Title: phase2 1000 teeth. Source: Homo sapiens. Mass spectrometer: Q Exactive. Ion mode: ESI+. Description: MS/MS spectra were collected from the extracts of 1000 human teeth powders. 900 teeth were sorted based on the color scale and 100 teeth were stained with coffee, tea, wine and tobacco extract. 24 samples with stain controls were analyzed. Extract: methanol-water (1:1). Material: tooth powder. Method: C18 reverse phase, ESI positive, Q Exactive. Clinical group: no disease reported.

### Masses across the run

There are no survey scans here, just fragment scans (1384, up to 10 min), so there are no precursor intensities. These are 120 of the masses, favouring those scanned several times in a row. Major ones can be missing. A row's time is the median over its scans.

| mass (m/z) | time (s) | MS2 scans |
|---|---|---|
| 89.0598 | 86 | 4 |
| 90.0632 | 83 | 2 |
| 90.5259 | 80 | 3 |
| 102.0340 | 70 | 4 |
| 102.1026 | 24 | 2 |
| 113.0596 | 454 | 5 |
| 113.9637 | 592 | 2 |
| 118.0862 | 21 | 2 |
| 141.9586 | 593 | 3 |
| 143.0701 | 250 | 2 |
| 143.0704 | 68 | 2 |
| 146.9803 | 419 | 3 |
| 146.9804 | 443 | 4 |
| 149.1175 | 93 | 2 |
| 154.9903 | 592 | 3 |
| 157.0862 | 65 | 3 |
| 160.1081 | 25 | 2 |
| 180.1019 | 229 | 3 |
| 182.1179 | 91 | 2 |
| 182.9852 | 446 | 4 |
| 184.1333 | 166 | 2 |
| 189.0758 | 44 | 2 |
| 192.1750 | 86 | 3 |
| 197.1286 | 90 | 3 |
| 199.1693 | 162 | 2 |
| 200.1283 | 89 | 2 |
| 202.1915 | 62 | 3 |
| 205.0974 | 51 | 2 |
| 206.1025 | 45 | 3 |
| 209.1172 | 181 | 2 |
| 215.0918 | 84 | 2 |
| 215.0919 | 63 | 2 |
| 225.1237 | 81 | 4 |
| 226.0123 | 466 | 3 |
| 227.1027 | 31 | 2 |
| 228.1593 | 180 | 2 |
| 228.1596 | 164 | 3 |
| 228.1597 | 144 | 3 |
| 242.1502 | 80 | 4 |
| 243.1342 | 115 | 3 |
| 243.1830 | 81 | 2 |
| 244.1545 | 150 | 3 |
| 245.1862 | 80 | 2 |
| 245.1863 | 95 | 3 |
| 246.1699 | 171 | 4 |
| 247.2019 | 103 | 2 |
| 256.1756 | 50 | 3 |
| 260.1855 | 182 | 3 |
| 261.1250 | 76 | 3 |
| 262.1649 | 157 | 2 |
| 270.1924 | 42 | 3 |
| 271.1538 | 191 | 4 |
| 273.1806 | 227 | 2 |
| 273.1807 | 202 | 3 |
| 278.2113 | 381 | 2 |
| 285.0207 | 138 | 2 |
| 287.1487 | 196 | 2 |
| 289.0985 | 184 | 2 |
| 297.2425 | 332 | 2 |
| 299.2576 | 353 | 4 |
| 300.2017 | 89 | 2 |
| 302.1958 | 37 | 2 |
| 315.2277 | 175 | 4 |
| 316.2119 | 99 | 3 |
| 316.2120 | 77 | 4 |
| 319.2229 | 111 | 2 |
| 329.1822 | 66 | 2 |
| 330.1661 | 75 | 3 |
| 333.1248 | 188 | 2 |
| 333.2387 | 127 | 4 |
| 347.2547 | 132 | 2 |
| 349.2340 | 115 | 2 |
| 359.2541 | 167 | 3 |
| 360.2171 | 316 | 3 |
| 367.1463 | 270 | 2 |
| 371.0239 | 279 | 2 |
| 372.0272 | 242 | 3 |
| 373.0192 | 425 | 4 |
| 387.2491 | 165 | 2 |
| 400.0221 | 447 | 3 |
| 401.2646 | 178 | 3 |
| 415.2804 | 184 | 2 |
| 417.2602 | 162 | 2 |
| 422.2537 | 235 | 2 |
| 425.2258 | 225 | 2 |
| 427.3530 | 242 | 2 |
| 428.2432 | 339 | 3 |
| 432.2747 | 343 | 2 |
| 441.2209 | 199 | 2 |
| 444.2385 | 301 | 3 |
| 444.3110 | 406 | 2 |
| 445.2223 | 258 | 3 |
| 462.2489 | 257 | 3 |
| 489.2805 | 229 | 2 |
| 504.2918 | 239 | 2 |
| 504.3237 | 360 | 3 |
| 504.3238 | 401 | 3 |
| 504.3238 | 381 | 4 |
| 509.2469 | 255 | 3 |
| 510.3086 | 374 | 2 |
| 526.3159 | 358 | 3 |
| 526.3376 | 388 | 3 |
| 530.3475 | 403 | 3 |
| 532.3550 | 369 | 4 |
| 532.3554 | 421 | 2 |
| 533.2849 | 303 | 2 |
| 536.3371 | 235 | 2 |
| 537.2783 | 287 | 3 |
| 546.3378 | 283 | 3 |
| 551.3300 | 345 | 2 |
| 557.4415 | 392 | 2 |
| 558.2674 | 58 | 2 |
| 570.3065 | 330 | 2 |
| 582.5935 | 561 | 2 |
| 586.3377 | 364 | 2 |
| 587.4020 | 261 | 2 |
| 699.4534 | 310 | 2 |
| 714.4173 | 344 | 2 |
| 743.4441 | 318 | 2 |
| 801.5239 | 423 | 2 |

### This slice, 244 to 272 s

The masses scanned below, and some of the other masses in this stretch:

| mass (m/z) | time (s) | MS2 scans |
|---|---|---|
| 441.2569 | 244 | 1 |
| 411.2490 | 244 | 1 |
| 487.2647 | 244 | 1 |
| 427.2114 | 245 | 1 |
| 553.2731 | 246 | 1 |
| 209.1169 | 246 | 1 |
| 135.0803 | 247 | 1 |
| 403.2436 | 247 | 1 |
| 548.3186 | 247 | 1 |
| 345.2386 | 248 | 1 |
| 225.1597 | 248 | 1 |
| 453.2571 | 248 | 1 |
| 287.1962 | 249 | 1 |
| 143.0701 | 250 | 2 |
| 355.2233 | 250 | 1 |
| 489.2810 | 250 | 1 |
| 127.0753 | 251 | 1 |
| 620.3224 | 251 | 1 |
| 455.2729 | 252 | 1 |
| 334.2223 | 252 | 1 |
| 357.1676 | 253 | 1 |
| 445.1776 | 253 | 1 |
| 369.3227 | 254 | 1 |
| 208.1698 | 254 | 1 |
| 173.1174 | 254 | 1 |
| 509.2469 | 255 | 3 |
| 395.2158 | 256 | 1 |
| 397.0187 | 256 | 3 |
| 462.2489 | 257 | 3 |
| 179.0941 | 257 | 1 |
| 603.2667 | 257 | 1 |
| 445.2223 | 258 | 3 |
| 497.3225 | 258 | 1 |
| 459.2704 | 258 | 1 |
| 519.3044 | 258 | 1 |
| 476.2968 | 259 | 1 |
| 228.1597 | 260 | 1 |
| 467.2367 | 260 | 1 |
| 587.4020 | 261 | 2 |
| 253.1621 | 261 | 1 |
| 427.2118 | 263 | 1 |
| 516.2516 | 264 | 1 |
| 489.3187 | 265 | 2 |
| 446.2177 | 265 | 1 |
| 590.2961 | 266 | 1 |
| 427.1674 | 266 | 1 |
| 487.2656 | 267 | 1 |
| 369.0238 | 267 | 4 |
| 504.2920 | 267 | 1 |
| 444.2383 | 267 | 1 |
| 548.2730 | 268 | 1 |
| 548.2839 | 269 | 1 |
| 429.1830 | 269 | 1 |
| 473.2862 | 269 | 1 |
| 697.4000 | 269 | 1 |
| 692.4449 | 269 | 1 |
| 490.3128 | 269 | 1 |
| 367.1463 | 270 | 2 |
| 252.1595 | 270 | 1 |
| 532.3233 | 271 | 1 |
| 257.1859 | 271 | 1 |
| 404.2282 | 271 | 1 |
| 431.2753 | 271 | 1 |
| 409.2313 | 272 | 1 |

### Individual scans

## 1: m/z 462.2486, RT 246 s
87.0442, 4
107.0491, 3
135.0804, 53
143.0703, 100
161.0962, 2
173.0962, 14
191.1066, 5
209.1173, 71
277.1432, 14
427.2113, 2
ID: C25H36NO7+; most likely C25H32O7 as [M+NH4]+. No structure assigned. Class: Benzene and substituted derivatives.
Candidates for C25H32O7 [M+NH4]+, with the chance of each:
- C=C(C)C(=O)OCC(O)COc1ccc(C(C)(C)c2ccc(OCC(O)CO)cc2)cc1 (in silico), p=23%
- something else, p=77%
Peak assignments:
- 277.1432: C16H21O4+ (C9H15NO3 lost)
- 209.1173: C12H17O3+
- 191.1066: C12H15O2+
- 173.0962: C12H13O+
- 143.0703: C7H11O3+
- 135.0804: C9H11O+
- 87.0442: C4H7O2+

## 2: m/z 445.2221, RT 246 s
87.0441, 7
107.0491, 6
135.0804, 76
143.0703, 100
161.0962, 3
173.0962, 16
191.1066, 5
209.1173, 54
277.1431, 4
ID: Elutes with scan 1, and together they fit one molecule, C25H32O7, as [M+NH4]+ there and [M+H]+ here. So this ion is probably C25H33O7+.
Candidates for C25H32O7 [M+H]+, with the chance of each:
- C=C(C)C(=O)OCC(O)COc1ccc(C(C)(C)c2ccc(OCC(O)CO)cc2)cc1 (in silico), p=19%
- CC=CC(=O)OCC(O)COc1ccc(C(C)(C)c2ccc(OCC(O)CO)cc2)cc1 (in silico), p=3%
- something else, p=78%
Peak assignments:
- 209.1173: C12H17O3+
- 191.1066: C12H15O2+
- 173.0962: C12H13O+
- 143.0703: C7H11O3+
- 135.0804: C9H11O+
- 107.0491: C7H7O+
- 87.0441: C4H7O2+

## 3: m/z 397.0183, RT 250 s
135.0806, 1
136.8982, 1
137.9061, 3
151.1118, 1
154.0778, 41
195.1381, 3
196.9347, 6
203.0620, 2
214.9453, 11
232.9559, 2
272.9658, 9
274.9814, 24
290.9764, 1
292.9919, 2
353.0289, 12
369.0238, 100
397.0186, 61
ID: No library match. Formula candidates: C19H14BrN2O3+ 0.16. Mass differences fit CO to 369.0238, CO2 to 353.0289.

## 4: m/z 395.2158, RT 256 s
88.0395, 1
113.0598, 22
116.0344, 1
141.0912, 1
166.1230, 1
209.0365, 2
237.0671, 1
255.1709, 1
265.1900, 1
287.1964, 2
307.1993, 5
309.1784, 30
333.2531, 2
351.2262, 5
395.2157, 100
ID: Best ion formula, uncertain: C18H32N2NaO6+.
Peak assignments:
- 395.2157: C18H32N2NaO6+ (precursor)
- 351.2262: C17H32N2NaO4+ (CO2 lost)
- 309.1784: C14H26N2NaO4+ (C4H6O2 lost)
- 307.1993: C15H28N2NaO3+ (C3H4O3 lost)
- 287.1964: C14H27N2O4+ (C4H5NaO2 lost)
- 113.0598: C6H9O2+

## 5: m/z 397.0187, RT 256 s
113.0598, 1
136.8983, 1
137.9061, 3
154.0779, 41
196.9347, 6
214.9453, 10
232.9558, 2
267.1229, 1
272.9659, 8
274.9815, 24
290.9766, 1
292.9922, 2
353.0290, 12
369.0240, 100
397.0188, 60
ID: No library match. Formula candidates: C19H14BrN2O3+ 0.13. Mass differences fit CO to 369.0240, CO2 to 353.0290.

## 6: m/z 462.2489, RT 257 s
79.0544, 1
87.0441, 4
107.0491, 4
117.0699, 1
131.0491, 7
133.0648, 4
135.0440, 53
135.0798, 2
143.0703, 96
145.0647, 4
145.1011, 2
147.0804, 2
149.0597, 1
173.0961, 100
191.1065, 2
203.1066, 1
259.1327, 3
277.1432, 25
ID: C25H36NO7+; most likely C25H32O7 as [M+NH4]+. No structure assigned. Class: Benzene and substituted derivatives.
Candidates for C25H32O7 [M+NH4]+, with the chance of each:
- C=C(C)C(=O)OCC(O)COc1ccc(C(C)(C)c2ccc(OCC(O)CO)cc2)cc1 (in silico), p=22%
- something else, p=78%
Peak assignments:
- 277.1432: C16H21O4+ (C9H15NO3 lost)
- 173.0961: C12H13O+
- 145.0647: C10H9O+
- 143.0703: C7H11O3+
- 135.0440: C8H7O2+
- 131.0491: C9H7O+
- 87.0441: C4H7O2+

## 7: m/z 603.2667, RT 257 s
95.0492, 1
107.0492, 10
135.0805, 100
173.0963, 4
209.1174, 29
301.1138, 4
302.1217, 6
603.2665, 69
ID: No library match. Formula candidates: C28H43O14+ 0.49.

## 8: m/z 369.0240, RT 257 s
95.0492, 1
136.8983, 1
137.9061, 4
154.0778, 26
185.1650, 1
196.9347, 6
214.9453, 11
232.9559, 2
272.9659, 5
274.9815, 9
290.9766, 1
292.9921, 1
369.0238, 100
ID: Likely inorganic or metal-containing ion.

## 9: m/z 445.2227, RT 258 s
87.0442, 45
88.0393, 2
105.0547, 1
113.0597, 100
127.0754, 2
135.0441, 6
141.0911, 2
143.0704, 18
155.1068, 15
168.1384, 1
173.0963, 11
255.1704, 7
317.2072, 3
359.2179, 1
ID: Elutes with scan 1, and together they fit one molecule, C25H32O7, as [M+NH4]+ there and [M+H]+ here. That would make the ion C25H33O7+.
Candidates for C25H32O7 [M+H]+, with the chance of each:
- C=C(C)C(=O)OCC(O)COc1ccc(C(C)(C)c2ccc(OCC(O)CO)cc2)cc1 (in silico), p=10%
- something else, p=90%
Peak assignments:
- 173.0963: C12H13O+
- 155.1068: C9H15O2+
- 143.0704: C7H11O3+
- 135.0441: C8H7O2+
- 113.0597: C6H9O2+
- 87.0442: C4H7O2+

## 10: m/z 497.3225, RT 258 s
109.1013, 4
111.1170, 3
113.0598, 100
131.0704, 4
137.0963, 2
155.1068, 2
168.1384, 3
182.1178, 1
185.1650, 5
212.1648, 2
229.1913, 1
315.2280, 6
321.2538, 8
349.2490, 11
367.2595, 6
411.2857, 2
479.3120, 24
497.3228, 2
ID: C26H45N2O7+; most likely C26H44N2O7 as [M+H]+. No structure assigned.
Peak assignments:
- 497.3228: C26H45N2O7+ (precursor)
- 479.3120: C26H43N2O6+ (H2O lost)
- 367.2595: C20H35N2O4+ (C6H10O3 lost)
- 349.2490: C20H33N2O3+ (C6H12O4 lost)
- 321.2538: C19H33N2O2+ (C7H12O5 lost)
- 315.2280: C16H31N2O4+ (C10H14O3 lost)
- 185.1650: C10H21N2O+
- 131.0704: C6H11O3+
- 113.0598: C6H9O2+
- 109.1013: C8H13+

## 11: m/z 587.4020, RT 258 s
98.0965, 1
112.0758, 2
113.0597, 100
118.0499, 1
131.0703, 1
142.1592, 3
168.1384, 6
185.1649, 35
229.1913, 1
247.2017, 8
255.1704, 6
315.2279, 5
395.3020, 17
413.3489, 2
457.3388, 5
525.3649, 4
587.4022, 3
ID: C29H55N4O8+; most likely C29H54N4O8 as [M+H]+. No structure assigned. Class: Carboxylic acids and derivatives.
Peak assignments:
- 587.4022: C29H55N4O8+ (precursor)
- 457.3388: C23H45N4O5+ (C6H10O3 lost)
- 315.2279: C16H31N2O4+
- 255.1704: C13H23N2O3+
- 247.2017: C12H27N2O3+
- 185.1649: C10H21N2O+
- 168.1384: C10H18NO+
- 113.0597: C6H9O2+

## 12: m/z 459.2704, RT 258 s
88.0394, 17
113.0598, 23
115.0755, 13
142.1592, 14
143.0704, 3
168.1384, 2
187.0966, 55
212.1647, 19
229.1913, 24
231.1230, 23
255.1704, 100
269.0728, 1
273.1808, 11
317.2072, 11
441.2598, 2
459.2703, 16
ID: C22H39N2O8+; most likely C22H38N2O8 as [M+H]+. No structure assigned.
Peak assignments:
- 459.2703: C22H39N2O8+ (precursor)
- 317.2072: C15H29N2O5+ (C7H10O3 lost)
- 273.1808: C13H25N2O4+ (C9H14O4 lost)
- 255.1704: C13H23N2O3+
- 231.1230: C11H19O5+
- 229.1913: C12H25N2O2+
- 212.1647: C12H22NO2+
- 187.0966: C9H15O4+
- 142.1592: C9H20N+
- 115.0755: C6H11O2+
- 113.0598: C6H9O2+
- 88.0394: C3H6NO2+

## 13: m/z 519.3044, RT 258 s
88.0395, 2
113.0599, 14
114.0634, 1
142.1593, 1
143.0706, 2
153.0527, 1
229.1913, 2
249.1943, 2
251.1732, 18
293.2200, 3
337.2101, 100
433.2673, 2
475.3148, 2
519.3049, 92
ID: Comes out with scan 10, and the two masses fit one molecule, C26H44N2O7, as [M+H]+ there and [M+Na]+ here. The ion is then C26H44N2NaO7+.
Peak assignments:
- 519.3049: C26H44N2NaO7+ (precursor)
- 337.2101: C16H30N2NaO4+ (C10H14O3 lost)
- 251.1732: C12H24N2NaO2+
- 113.0599: C6H9O2+

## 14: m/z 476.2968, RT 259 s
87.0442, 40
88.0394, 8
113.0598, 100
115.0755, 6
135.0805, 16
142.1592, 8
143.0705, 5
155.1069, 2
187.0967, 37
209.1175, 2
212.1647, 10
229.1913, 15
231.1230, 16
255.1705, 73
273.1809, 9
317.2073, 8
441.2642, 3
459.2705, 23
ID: Elutes with scan 12, and together they fit one molecule, C22H38N2O8, as [M+H]+ there and [M+NH4]+ here. So this ion is probably C22H42N3O8+.
Peak assignments:
- 459.2705: C22H39N2O8+ (NH3 lost)
- 317.2073: C15H29N2O5+ (C7H13NO3 lost)
- 273.1809: C13H25N2O4+
- 255.1705: C13H23N2O3+
- 231.1230: C11H19O5+
- 229.1913: C12H25N2O2+
- 212.1647: C12H22NO2+
- 187.0967: C9H15O4+
- 143.0705: C7H11O3+
- 142.1592: C9H20N+
- 135.0805: C9H11O+
- 115.0755: C6H11O2+
- 113.0598: C6H9O2+
- 88.0394: C3H6NO2+
- 87.0442: C4H7O2+

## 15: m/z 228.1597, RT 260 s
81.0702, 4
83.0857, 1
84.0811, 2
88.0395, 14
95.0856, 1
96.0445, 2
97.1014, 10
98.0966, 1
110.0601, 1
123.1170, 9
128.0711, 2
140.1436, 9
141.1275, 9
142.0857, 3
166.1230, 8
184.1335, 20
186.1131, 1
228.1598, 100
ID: Composition C12H22NO3+; not identified further.
Peak assignments:
- 228.1598: C12H22NO3+ (precursor)
- 186.1131: C9H16NO3+ (C3H6 lost)
- 184.1335: C10H18NO2+ (C2H4O lost)
- 166.1230: C10H16NO+ (C2H6O2 lost)
- 142.0857: C7H12NO2+ (C5H10O lost)
- 141.1275: C9H17O+ (C3H5NO2 lost)
- 140.1436: C9H18N+ (C3H4O3 lost)
- 128.0711: C6H10NO2+ (C6H12O lost)
- 123.1170: C9H15+ (C3H7NO3 lost)
- 110.0601: C6H8NO+ (C6H14O2 lost)
- 98.0966: C6H12N+ (C6H10O3 lost)
- 97.1014: C7H13+ (C5H9NO3 lost)
- 96.0445: C5H6NO+ (C7H16O2 lost)
- 95.0856: C7H11+ (C5H11NO3 lost)
- 88.0395: C3H6NO2+ (C9H16O lost)
- 84.0811: C5H10N+ (C7H12O3 lost)
- 83.0857: C6H11+ (C6H11NO3 lost)
- 81.0702: C6H9+ (C6H13NO3 lost)

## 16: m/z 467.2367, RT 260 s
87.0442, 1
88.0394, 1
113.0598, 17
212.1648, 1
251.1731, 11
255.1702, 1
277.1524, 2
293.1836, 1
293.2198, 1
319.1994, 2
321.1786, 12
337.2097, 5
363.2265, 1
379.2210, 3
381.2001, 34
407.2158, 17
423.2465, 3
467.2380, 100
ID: C21H36N2NaO8+; most likely C21H36N2O8 as [M+Na]+. No structure assigned. Class: Carboxylic acids and derivatives.
Peak assignments:
- 467.2380: C21H36N2NaO8+ (precursor)
- 423.2465: C20H36N2NaO6+ (CO2 lost)
- 407.2158: C19H32N2NaO6+ (C2H4O2 lost)
- 381.2001: C17H30N2NaO6+ (C4H6O2 lost)
- 337.2097: C16H30N2NaO4+ (C5H6O4 lost)
- 321.1786: C15H26N2NaO4+ (C6H10O4 lost)
- 319.1994: C16H28N2NaO3+ (C5H8O5 lost)
- 277.1524: C13H22N2NaO3+ (C8H14O5 lost)
- 251.1731: C12H24N2NaO2+
- 113.0598: C6H9O2+

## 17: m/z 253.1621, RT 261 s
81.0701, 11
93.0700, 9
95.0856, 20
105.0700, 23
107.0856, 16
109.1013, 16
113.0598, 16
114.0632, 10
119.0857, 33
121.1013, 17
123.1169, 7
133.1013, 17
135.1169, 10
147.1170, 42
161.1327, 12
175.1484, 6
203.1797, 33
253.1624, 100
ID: Best ion formula, uncertain: C15H25OS+.
Peak assignments:
- 253.1624: C15H25OS+ (precursor)
- 203.1797: C15H23+ (H2OS lost)
- 175.1484: C13H19+ (C2H6OS lost)
- 161.1327: C12H17+ (C3H8OS lost)
- 147.1170: C11H15+ (C4H10OS lost)
- 135.1169: C10H15+ (C5H10OS lost)
- 133.1013: C10H13+ (C5H12OS lost)
- 123.1169: C9H15+ (C6H10OS lost)
- 121.1013: C9H13+ (C6H12OS lost)
- 119.0857: C9H11+ (C6H14OS lost)
- 109.1013: C8H13+ (C7H12OS lost)
- 107.0856: C8H11+ (C7H14OS lost)
- 105.0700: C8H9+ (C7H16OS lost)
- 95.0856: C7H11+ (C8H14OS lost)
- 93.0700: C7H9+ (C8H16OS lost)
- 81.0701: C6H9+ (C9H16OS lost)

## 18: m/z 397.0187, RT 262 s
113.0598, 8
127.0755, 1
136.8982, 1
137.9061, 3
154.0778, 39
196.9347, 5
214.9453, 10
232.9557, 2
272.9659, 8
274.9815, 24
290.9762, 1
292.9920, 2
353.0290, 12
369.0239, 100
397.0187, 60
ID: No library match. Formula candidates: C19H14BrN2O3+ 0.13. Mass differences fit CO to 369.0239, CO2 to 353.0290.

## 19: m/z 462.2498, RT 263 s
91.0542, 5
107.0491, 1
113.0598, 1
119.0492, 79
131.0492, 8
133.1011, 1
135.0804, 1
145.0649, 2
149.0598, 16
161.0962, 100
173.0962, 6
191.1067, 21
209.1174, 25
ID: C25H36NO7+; most likely C25H32O7 as [M+NH4]+. No structure assigned.
Peak assignments:
- 209.1174: C12H17O3+
- 191.1067: C12H15O2+
- 173.0962: C12H13O+
- 161.0962: C11H13O+
- 149.0598: C9H9O2+
- 131.0492: C9H7O+
- 119.0492: C8H7O+
- 91.0542: C7H7+

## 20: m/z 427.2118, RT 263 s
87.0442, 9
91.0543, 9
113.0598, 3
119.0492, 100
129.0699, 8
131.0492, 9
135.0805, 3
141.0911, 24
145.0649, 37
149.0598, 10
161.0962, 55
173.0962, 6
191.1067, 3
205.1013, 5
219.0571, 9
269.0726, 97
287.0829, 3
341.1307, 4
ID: Composition C25H31O6+; not identified further.
Peak assignments:
- 205.1013: C16H13+
- 173.0962: C12H13O+
- 161.0962: C11H13O+
- 149.0598: C9H9O2+
- 145.0649: C10H9O+
- 141.0911: C8H13O2+
- 131.0492: C9H7O+
- 129.0699: C10H9+
- 119.0492: C8H7O+
- 91.0543: C7H7+
- 87.0442: C4H7O2+

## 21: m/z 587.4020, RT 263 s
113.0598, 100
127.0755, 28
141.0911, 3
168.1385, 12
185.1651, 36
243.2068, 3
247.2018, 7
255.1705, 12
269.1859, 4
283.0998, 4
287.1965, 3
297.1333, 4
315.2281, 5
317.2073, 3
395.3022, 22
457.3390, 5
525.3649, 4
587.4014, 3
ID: C29H55N4O8+; most likely C29H54N4O8 as [M+H]+. No structure assigned. Class: Carboxylic acids and derivatives.
Peak assignments:
- 587.4014: C29H55N4O8+ (precursor)
- 525.3649: C27H49N4O6+ (C2H6O2 lost)
- 457.3390: C23H45N4O5+ (C6H10O3 lost)
- 315.2281: C16H31N2O4+
- 255.1705: C13H23N2O3+
- 247.2018: C12H27N2O3+
- 185.1651: C10H21N2O+
- 168.1385: C10H18NO+
- 127.0755: C7H11O2+
- 113.0598: C6H9O2+

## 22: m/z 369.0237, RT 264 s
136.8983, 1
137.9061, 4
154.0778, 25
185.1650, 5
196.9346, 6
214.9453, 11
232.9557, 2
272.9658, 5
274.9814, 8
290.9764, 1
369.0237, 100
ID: Likely inorganic or metal-containing ion.

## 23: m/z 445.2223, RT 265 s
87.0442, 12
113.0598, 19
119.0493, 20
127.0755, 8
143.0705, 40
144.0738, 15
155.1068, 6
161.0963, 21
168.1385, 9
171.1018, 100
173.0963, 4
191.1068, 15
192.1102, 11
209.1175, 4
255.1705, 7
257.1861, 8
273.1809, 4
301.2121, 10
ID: This mass peaks at the same time as that of scan 1, and the two masses fit one molecule, C25H32O7, as [M+NH4]+ there and [M+H]+ here. The ion is then C25H33O7+.
Peak assignments:
- 209.1175: C12H17O3+
- 191.1068: C12H15O2+
- 173.0963: C12H13O+
- 171.1018: C9H15O3+
- 161.0963: C11H13O+
- 155.1068: C9H15O2+
- 143.0705: C7H11O3+
- 127.0755: C7H11O2+
- 119.0493: C8H7O+
- 113.0598: C6H9O2+
- 87.0442: C4H7O2+

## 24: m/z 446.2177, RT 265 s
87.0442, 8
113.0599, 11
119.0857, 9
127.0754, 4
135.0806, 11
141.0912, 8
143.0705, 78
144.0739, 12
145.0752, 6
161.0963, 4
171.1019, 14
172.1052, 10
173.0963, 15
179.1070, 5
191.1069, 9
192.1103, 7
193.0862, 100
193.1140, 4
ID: C24H32NO7+; most likely C24H28O7 as [M+NH4]+. No structure assigned. Class: Benzene and substituted derivatives.
Candidates for C24H28O7 [M+NH4]+, with the chance of each:
- C=C(C)C(=O)OCC(O)COc1ccc(C(C)(C)c2ccc(OCC(=O)O)cc2)cc1 (in silico), p=14%
- something else, p=86%
Peak assignments:
- 193.0862: C11H13O3+
- 191.1069: C12H15O2+
- 179.1070: C11H15O2+
- 173.0963: C12H13O+
- 171.1019: C9H15O3+
- 161.0963: C11H13O+
- 143.0705: C7H11O3+
- 141.0912: C8H13O2+
- 135.0806: C9H11O+
- 127.0754: C7H11O2+
- 119.0857: C9H11+
- 113.0599: C6H9O2+
- 87.0442: C4H7O2+

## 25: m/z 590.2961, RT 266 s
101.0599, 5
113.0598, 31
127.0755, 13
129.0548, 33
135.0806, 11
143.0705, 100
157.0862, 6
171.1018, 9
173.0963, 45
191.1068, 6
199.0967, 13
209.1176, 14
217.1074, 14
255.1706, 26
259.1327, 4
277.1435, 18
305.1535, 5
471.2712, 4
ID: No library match. Formula candidates: C31H44NO10+ 0.67. Top candidate: [M+NH4]+ of C31H40O10. If C31H44NO10+: peaks explained: 305.1535 C21H21O2+, 277.1435 C16H21O4+, 259.1327 C16H19O3+, 217.1074 C10H17O5+, 209.1176 C12H17O3+, 199.0967 C10H15O4+, 191.1068 C12H15O2+, 173.0963 C12H13O+, 171.1018 C9H15O3+, 157.0862 C8H13O3+, 143.0705 C7H11O3+, 135.0806 C9H11O+, 129.0548 C6H9O3+, 127.0755 C7H11O2+, 113.0598 C6H9O2+, 101.0599 C5H9O2+.

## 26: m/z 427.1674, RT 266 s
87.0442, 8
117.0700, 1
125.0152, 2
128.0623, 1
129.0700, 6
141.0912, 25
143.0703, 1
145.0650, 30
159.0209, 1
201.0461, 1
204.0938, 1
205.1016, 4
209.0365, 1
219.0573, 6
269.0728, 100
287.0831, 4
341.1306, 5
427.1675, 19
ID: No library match. Formula candidates: C24H28O5P+ 0.39. By mass alone: 141.0912 C8H13O2+, 129.0700 C10H9+, 87.0442 C4H7O2+.

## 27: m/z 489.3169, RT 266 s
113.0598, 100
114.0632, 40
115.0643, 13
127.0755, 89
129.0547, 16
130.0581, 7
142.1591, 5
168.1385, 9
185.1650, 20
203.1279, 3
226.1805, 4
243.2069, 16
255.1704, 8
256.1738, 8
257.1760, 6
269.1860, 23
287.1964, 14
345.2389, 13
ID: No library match. No confident formula. By mass alone: 142.1591 C9H20N+, 113.0598 C6H9O2+.

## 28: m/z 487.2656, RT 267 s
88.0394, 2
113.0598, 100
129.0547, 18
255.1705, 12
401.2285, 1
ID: Composition C23H39N2O9+; not identified further. Class: Carboxylic acids and derivatives.
Peak assignments:
- 255.1705: C13H23N2O3+
- 129.0547: C6H9O3+
- 113.0598: C6H9O2+

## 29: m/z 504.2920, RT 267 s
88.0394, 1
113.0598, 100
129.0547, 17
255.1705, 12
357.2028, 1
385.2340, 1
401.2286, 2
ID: C23H42N3O9+; most likely C23H38N2O9 as [M+NH4]+. No structure assigned.
Peak assignments:
- 255.1705: C13H23N2O3+
- 129.0547: C6H9O3+
- 113.0598: C6H9O2+

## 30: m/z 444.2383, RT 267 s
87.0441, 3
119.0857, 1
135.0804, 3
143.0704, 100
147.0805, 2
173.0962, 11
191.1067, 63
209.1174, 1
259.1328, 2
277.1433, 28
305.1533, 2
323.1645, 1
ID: Likely C=C(C)C(=O)OCC(O)COc1ccc(C(C)(C)c2ccc(OCC3CO3)cc2)cc1 (C25H30O6, [M+NH4]+). Class: Benzene and substituted derivatives.
Candidates for C25H30O6 [M+NH4]+, with the chance of each:
- C=C(C)C(=O)OCC(O)COc1ccc(C(C)(C)c2ccc(OCC3CO3)cc2)cc1, p=73%
- something else, p=27%
Peak assignments:
- 277.1433: C16H21O4+ from *C(C)(C)c1ccc(OCC(O)COC(=O)C(=C)C)cc1
- 191.1067: C12H15O2+ from *C(C)(C)c1ccc(OCC2CO2)cc1
- 173.0962: C12H13O+
- 143.0704: C7H11O3+ from *CC(O)COC(=O)C(=C)C

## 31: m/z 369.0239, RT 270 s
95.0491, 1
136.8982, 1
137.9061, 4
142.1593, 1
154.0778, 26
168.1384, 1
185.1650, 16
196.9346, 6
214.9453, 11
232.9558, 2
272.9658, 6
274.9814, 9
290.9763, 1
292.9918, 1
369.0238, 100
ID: Likely inorganic or metal-containing ion.

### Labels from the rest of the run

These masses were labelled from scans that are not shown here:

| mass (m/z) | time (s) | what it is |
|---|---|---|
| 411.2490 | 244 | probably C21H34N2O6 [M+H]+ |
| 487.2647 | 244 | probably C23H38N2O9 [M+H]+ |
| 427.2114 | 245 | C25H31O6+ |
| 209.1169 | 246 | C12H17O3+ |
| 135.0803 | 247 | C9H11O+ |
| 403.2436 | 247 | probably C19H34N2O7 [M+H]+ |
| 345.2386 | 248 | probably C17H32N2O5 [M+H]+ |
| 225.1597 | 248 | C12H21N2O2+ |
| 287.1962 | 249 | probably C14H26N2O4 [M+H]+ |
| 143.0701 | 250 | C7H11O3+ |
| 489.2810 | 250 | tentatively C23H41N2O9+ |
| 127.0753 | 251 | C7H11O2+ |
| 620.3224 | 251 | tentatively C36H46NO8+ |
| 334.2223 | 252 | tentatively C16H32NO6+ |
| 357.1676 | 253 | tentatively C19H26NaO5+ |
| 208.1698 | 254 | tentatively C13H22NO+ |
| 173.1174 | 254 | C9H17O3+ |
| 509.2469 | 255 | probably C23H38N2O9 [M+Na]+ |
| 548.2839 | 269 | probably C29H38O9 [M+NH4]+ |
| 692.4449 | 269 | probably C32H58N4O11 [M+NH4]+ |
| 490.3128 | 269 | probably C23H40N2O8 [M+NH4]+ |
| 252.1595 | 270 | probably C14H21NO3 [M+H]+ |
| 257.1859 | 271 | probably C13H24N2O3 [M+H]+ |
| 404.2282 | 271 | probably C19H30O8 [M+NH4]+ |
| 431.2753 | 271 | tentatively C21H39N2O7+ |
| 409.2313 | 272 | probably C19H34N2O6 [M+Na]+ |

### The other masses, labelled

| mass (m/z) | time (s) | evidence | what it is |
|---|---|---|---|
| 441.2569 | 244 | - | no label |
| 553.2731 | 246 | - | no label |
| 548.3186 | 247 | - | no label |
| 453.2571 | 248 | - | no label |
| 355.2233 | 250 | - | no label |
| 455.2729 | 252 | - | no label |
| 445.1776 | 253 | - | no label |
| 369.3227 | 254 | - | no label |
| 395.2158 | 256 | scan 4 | tentatively C18H32N2NaO6+ |
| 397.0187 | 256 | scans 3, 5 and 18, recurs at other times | no label (perhaps background, or a peak's tail) |
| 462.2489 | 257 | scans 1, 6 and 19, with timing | probably [M+NH4]+ of the molecule that gives 445.2223 (C25H32O7) |
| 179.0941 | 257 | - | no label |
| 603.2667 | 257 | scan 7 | no label |
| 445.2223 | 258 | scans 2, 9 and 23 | probably C25H32O7 [M+H]+ |
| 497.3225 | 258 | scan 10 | probably C26H44N2O7 [M+H]+ |
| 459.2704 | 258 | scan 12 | probably C22H38N2O8 [M+H]+ |
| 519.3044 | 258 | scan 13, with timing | probably [M+Na]+ of the molecule that gives 497.3225 (C26H44N2O7) |
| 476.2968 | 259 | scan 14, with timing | probably [M+NH4]+ of the molecule that gives 459.2704 (C22H38N2O8) |
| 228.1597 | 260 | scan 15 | C12H22NO3+ |
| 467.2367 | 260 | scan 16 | probably C21H36N2O8 [M+Na]+ |
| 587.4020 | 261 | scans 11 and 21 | probably C29H54N4O8 [M+H]+ |
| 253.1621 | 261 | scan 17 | tentatively C15H25OS+ |
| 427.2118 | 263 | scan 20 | C25H31O6+ |
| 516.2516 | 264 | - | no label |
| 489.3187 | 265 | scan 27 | no label |
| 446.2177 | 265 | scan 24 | probably C24H28O7 [M+NH4]+ |
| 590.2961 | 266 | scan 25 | no label |
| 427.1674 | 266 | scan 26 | no label |
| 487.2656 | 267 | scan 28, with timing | probably [M+H]+ of the molecule that gives 504.2920 (C23H38N2O9) |
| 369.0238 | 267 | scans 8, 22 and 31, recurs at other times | probably an inorganic or metal-containing ion (perhaps background, or a peak's tail) |
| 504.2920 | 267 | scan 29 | probably C23H38N2O9 [M+NH4]+ |
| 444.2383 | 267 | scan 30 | likely C=C(C)C(=O)OCC(O)COc1ccc(C(C)(C)c2ccc(OCC3CO3)cc2)cc1, C25H30O6 [M+NH4]+ |
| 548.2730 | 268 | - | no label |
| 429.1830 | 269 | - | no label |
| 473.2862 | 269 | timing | probably [M+H]+ of the molecule that gives 490.3128 (C23H40N2O8) |
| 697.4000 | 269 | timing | probably [M+Na]+ of the molecule that gives 692.4449 (C32H58N4O11) |
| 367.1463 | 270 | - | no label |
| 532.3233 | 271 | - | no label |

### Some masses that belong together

- At 258 s, 2 masses probably come from one molecule, C25H32O7: 445.2223 [M+H]+ and 462.2489 [M+NH4]+.
- At 258 s, 2 masses probably come from one molecule, C26H44N2O7: 497.3225 [M+H]+ and 519.3044 [M+Na]+.
- At 258 s, 2 masses probably come from one molecule, C22H38N2O8: 459.2704 [M+H]+ and 476.2968 [M+NH4]+.
- At 267 s, 2 masses probably come from one molecule, C23H38N2O9: 504.2920 [M+NH4]+ and 487.2656 [M+H]+.
- At 269 s, 2 masses probably come from one molecule, C32H58N4O11: 692.4449 [M+NH4]+ and 697.4000 [M+Na]+.
- At 269 s, 2 masses probably come from one molecule, C23H40N2O8: 490.3128 [M+NH4]+ and 473.2862 [M+H]+.